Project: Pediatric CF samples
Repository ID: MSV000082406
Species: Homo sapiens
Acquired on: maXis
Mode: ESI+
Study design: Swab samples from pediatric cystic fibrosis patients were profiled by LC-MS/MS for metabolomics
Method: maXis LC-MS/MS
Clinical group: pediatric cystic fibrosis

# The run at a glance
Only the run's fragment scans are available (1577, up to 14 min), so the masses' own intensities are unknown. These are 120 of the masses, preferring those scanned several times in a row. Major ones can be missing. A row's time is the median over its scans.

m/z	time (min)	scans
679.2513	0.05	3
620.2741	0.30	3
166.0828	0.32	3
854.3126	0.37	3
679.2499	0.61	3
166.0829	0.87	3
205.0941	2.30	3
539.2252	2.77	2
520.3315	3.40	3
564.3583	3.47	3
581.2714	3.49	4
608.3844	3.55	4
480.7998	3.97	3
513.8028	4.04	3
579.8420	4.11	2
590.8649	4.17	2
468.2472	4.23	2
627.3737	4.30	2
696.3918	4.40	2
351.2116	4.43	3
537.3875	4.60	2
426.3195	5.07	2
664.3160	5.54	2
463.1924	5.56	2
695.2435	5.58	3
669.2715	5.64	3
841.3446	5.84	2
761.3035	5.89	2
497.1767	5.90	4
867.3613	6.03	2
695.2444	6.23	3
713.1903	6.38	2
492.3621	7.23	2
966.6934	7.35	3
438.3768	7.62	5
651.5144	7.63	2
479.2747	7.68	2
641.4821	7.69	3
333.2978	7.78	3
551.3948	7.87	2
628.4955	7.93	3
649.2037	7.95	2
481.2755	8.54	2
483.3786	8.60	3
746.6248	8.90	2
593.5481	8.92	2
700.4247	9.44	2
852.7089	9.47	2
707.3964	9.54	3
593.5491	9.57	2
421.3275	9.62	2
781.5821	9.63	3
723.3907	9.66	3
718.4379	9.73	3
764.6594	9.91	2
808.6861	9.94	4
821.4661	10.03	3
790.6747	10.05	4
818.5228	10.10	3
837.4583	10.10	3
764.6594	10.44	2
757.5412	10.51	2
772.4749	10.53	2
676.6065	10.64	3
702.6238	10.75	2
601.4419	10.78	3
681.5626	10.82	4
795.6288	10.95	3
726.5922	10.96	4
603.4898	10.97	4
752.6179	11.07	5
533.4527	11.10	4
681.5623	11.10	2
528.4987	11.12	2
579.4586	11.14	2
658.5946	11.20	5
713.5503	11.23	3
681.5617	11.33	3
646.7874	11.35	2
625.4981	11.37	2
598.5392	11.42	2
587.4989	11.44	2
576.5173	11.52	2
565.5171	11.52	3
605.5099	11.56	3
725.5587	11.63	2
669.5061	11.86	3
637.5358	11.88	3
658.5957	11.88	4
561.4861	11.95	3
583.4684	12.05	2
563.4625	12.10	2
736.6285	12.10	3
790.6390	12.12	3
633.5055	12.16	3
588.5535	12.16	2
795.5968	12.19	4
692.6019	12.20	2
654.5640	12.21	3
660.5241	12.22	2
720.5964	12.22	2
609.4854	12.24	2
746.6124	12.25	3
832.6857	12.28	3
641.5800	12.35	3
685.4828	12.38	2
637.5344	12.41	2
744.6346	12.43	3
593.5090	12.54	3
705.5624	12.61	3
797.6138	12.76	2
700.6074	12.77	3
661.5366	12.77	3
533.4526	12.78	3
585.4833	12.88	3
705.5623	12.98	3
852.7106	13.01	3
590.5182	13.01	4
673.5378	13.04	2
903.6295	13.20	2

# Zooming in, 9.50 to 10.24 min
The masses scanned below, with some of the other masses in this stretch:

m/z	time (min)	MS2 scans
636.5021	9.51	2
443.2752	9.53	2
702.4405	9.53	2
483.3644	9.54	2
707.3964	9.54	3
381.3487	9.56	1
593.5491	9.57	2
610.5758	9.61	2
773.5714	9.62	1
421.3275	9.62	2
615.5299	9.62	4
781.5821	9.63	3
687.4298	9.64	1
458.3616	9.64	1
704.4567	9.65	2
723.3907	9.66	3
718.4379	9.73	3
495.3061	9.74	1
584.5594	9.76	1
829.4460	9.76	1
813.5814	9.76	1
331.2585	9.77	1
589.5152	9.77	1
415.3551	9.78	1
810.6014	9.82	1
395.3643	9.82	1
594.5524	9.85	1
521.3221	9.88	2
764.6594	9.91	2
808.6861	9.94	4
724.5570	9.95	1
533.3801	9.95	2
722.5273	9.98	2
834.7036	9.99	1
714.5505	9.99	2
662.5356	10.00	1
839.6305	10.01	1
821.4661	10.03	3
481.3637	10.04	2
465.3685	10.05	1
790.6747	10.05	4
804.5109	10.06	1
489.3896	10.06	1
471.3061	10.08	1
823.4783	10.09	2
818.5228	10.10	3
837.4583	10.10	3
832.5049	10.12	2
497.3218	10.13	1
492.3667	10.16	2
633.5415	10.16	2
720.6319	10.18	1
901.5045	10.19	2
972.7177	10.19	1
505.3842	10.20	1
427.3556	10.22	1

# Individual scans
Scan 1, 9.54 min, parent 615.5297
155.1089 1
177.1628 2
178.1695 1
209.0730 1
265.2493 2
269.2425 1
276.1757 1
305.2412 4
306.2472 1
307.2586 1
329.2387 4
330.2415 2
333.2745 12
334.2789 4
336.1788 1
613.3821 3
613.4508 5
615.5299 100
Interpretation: Tentative composition C38H72NaO4+.

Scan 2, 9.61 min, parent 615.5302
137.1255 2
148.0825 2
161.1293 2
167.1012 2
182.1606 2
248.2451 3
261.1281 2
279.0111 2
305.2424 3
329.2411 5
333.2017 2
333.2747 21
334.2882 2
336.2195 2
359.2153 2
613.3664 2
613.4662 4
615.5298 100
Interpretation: Tentative composition C38H72NaO4+. Confidence 0.58.
Structure candidates for C38H72O4 [M+Na]+, most likely first:
- ethyl (E)-18-octadecanoyloxyoctadec-9-enoate, CCCCCCCCCCCCCCCCCC(=O)OCCCCCCCCC=CCCCCCCCC(=O)OCC, p=0.07
- 2-[(Z)-octadec-9-enoyl]oxyethyl octadecanoate, CCCCCCCCC=CCCCCCCCC(=O)OCCOC(=O)CCCCCCCCCCCCCCCCC, p=0.03
- other, p=0.90
Peak assignments:
- 615.5298 C38H72NaO4+ (precursor)
- 333.2747 C20H38NaO2+
- 333.2017 C18H30NaO4+

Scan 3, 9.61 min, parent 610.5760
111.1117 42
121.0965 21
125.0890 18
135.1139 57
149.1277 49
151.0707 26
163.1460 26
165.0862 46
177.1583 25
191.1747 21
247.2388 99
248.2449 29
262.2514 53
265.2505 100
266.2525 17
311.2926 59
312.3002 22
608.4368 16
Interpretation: Ion formula C38H76NO4+; adduct and structure open. Much of the strong signal is not assigned to this ion.

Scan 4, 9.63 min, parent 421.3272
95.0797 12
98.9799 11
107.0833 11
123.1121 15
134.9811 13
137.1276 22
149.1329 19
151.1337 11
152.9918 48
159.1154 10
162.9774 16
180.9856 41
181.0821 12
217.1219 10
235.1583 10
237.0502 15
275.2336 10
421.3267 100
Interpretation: By mass alone: 149.1329 C11H17+.

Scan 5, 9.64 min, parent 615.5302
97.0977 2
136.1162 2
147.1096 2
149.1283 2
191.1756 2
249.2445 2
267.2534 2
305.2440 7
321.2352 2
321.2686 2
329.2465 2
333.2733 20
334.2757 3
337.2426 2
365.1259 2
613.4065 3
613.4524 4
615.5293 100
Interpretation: Ion formula C38H72NaO4+; adduct and structure open. Another ion of the same compound would help confirm this.

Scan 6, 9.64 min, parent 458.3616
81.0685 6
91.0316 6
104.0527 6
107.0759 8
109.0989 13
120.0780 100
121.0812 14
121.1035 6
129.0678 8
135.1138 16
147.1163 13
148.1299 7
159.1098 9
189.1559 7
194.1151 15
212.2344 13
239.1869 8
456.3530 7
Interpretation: Ion formula C29H48NO3+; adduct and structure open. Confidence 0.99. Likely class: Carboxylic acids and derivatives.
Peak assignments:
- 147.1163 C11H15+

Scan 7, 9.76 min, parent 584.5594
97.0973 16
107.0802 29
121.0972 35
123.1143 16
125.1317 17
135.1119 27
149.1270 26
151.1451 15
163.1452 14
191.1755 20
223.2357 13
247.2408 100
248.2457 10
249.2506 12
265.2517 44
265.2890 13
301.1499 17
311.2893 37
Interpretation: [M+NH4]+ of C36H70O4; a weak lead is FAHFA 36:0, CCCCCCCCCCCCCCCCCC(=O)OC(CCCCCCCCC)CCCCCCCC(=O)O or something close to it. Much of the strong signal is not assigned to this ion.

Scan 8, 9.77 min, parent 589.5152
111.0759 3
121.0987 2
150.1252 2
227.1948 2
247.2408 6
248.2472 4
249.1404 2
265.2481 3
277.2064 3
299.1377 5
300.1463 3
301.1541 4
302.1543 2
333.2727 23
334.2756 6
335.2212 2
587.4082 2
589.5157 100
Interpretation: Tentative composition C36H70NaO4+. Another ion of the same compound would help confirm this.

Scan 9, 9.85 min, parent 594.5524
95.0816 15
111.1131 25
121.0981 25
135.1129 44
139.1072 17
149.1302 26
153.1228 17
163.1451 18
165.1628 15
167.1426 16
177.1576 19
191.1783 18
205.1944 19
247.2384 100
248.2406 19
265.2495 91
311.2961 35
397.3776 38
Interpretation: By mass alone: 167.1426 C11H19O+, 165.1628 C12H21+.

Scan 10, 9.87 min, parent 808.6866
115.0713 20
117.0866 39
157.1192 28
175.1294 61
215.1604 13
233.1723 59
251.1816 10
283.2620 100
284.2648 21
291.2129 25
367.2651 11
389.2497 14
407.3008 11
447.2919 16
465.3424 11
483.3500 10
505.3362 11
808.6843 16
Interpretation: Tentative composition C45H94NO10+. This scan alone may not settle the call. Much of the strong signal is not assigned to this ion.

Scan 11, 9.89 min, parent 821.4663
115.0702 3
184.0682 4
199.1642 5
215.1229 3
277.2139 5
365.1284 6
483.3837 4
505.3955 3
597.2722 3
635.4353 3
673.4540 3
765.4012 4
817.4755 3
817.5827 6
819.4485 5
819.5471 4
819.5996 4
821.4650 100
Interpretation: Tentative composition C42H70NaO14+. This scan alone may not settle the call.

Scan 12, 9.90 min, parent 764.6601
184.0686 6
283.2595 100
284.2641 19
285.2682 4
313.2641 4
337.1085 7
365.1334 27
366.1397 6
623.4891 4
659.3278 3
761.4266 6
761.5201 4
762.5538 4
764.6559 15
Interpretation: Tentative composition C43H90NO9+. This scan alone may not settle the call. Much of the strong signal is not assigned to this ion.

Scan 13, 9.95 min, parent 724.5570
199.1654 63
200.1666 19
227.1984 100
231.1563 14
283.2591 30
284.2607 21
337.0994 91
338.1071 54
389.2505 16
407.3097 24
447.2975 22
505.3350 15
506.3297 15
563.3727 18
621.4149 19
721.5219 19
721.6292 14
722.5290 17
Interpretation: Ion formula C38H78NO11+; adduct and structure open. This scan alone may not settle the call.

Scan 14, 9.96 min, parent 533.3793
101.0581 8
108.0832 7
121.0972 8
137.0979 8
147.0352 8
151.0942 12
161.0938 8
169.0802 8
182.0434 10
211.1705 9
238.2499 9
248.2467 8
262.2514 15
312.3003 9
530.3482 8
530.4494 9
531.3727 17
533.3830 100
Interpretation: Tentative composition C30H54NaO6+. Another ion of the same compound would help confirm this.

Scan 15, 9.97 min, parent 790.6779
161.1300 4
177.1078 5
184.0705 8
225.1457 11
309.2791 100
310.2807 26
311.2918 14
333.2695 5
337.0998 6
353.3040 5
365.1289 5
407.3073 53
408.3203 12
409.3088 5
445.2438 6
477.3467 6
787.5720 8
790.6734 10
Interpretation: Tentative composition C45H92NO9+. This scan alone may not settle the call. Confidence 0.71.
Peak assignments:
- 790.6734 C45H92NO9+ (precursor)
- 409.3088 C28H41O2+
- 408.3203 C25H44O4+•
- 353.3040 C22H41O3+
- 309.2791 C20H37O2+

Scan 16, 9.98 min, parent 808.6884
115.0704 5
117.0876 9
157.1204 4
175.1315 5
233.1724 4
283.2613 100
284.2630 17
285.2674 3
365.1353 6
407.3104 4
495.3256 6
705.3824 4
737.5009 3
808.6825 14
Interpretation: [M+NH4]+ of C45H90O10; a weak lead is CCCCCCCCCCCCCCCC(=O)OCCOCCOCCOCCOCCOCCOCCOCCOCCCCCCCCCCCCC or something close to it. Confidence 0.59.
Peak assignments:
- 808.6825 C45H94NO10+ (precursor)
- 283.2613 C18H35O2+
- 175.1315 C9H19O3+

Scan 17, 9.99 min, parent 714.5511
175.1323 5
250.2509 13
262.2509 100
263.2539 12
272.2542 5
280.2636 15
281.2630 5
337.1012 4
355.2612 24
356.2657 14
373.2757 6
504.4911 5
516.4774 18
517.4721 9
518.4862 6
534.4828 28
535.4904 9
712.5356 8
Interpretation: C40H76NO9+; most likely C40H75NO9 as [M+H]+. No structure assigned. Confidence 0.93. Likely class: Sphingolipids.
Peak assignments:
- 516.4774 C34H62NO2+
- 355.2612 C24H35O2+
- 280.2636 C18H34NO+
- 262.2509 C18H32N+
- 250.2509 C17H32N+
- 175.1323 C9H19O3+

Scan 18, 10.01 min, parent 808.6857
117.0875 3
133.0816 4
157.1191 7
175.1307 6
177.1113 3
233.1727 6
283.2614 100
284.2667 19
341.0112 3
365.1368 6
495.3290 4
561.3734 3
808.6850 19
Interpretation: [M+NH4]+ of C45H90O10; a weak lead is CCCCCCCCCCCCCCCC(=O)OCCOCCOCCOCCOCCOCCOCCOCCOCCCCCCCCCCCCC or something close to it. This scan alone may not settle the call. Confidence 0.58.
Peak assignments:
- 808.6850 C45H94NO10+ (precursor)
- 283.2614 C18H35O2+

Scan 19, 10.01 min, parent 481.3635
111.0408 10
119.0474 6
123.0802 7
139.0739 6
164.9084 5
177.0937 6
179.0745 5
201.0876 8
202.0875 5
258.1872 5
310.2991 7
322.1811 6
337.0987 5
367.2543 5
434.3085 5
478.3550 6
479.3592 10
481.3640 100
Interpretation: Tentative composition C30H50NaO3+. Another ion of the same compound would help confirm this.

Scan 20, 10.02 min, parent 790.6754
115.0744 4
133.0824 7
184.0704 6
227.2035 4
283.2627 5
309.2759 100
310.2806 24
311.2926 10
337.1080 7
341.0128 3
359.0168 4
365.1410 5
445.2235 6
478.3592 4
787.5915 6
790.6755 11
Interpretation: Tentative composition C45H92NO9+.

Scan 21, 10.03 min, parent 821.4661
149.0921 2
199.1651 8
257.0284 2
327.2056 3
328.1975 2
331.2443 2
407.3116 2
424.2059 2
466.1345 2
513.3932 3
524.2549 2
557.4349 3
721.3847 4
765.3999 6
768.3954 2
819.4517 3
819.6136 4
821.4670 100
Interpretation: Tentative composition C42H70NaO14+. This scan alone may not settle the call.

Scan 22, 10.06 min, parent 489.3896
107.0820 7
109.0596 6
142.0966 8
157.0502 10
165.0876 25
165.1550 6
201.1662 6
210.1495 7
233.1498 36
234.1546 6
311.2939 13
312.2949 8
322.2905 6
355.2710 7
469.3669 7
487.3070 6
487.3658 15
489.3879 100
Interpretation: Tentative composition C29H54NaO4+. Another ion of the same compound would help confirm this.

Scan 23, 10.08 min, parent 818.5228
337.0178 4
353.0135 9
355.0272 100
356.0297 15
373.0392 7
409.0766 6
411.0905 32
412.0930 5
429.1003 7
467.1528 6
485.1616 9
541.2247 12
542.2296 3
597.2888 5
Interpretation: Tentative composition C42H76NO14+. Another ion of the same compound would help confirm this. Confidence 0.83.
Peak assignments:
- 429.1003 C18H21O12+
- 411.0905 C18H19O11+
- 409.0766 C18H17O11+
- 373.0392 C14H13O12+
- 355.0272 C14H11O11+
- 353.0135 C14H9O11+

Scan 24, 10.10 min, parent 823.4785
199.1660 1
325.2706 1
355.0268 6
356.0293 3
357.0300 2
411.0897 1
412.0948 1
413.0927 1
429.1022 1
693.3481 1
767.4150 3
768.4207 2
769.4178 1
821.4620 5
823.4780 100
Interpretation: Tentative composition C42H72NaO14+. This scan alone may not settle the call. Confidence 0.85.
Peak assignments:
- 823.4780 C42H72NaO14+ (precursor)
- 768.4207 C38H65NaO14+•
- 767.4150 C38H64NaO14+ (loss of C4H8)
- 429.1022 C18H21O12+
- 325.2706 C18H38NaO3+

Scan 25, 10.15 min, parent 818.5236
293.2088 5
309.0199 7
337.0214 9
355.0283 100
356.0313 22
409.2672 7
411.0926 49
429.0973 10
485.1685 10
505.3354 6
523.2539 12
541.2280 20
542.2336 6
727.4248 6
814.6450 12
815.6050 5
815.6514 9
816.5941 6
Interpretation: Tentative composition C42H76NO14+. Another ion of the same compound would help confirm this. Confidence 0.78.
Peak assignments:
- 505.3354 C26H49O9+
- 411.0926 C18H19O11+
- 355.0283 C14H11O11+
- 293.2088 C18H29O3+

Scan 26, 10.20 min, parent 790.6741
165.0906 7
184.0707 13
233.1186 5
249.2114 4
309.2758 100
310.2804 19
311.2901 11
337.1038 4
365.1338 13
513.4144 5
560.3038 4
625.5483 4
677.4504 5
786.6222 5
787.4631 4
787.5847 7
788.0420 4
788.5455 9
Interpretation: Tentative composition C45H92NO9+. This scan alone may not settle the call.

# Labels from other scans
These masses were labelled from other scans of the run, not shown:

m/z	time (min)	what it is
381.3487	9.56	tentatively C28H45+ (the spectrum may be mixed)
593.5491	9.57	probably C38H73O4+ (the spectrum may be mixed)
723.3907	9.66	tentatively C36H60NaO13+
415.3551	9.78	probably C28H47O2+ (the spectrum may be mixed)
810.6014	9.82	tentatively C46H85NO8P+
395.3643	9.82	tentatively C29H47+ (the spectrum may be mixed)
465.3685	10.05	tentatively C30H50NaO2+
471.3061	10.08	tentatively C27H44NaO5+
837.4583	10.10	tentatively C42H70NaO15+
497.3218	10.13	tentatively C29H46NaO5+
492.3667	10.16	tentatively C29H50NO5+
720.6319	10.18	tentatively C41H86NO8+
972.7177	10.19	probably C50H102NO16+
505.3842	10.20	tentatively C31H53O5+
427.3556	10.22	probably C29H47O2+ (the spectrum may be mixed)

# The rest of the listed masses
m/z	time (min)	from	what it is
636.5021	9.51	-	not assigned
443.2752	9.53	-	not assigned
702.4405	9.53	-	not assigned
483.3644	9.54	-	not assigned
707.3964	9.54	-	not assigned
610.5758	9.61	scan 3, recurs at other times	probably C38H76NO4+ (the spectrum may be mixed) (perhaps background, or a peak's tail)
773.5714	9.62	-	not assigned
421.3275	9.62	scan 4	not assigned
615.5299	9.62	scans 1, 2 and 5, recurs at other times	tentatively C38H72NaO4+ (perhaps background, or a peak's tail)
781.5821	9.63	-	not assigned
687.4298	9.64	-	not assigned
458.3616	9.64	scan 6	C29H48NO3+
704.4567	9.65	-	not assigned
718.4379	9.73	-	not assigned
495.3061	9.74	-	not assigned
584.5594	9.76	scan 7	tentatively FAHFA 36:0 or an isomer, C36H70O4 [M+NH4]+ (the spectrum may be mixed)
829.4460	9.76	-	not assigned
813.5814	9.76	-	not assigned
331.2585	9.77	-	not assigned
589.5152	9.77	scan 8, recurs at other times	tentatively C36H70NaO4+ (perhaps background, or a peak's tail)
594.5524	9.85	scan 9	not assigned
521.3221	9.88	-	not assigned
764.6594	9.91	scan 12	tentatively C43H90NO9+ (the spectrum may be mixed)
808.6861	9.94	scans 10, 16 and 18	tentatively CCCCCCCCCCCCCCCC(=O)OCCOCCOCCOCCOCCOCCOCCOCCOCCCCCCCCCCCCC or an isomer, C45H90O10 [M+NH4]+, usually a lab contaminant
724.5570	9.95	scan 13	probably C38H78NO11+
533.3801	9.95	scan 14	tentatively C30H54NaO6+
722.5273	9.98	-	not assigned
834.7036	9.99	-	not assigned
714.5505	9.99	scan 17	probably C40H75NO9 [M+H]+
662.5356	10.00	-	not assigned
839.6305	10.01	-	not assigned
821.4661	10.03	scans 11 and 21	tentatively C42H70NaO14+
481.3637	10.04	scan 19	tentatively C30H50NaO3+
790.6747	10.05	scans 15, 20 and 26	tentatively C45H92NO9+
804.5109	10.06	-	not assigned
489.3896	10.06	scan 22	tentatively C29H54NaO4+
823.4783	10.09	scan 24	tentatively C42H72NaO14+
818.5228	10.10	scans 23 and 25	tentatively C42H76NO14+
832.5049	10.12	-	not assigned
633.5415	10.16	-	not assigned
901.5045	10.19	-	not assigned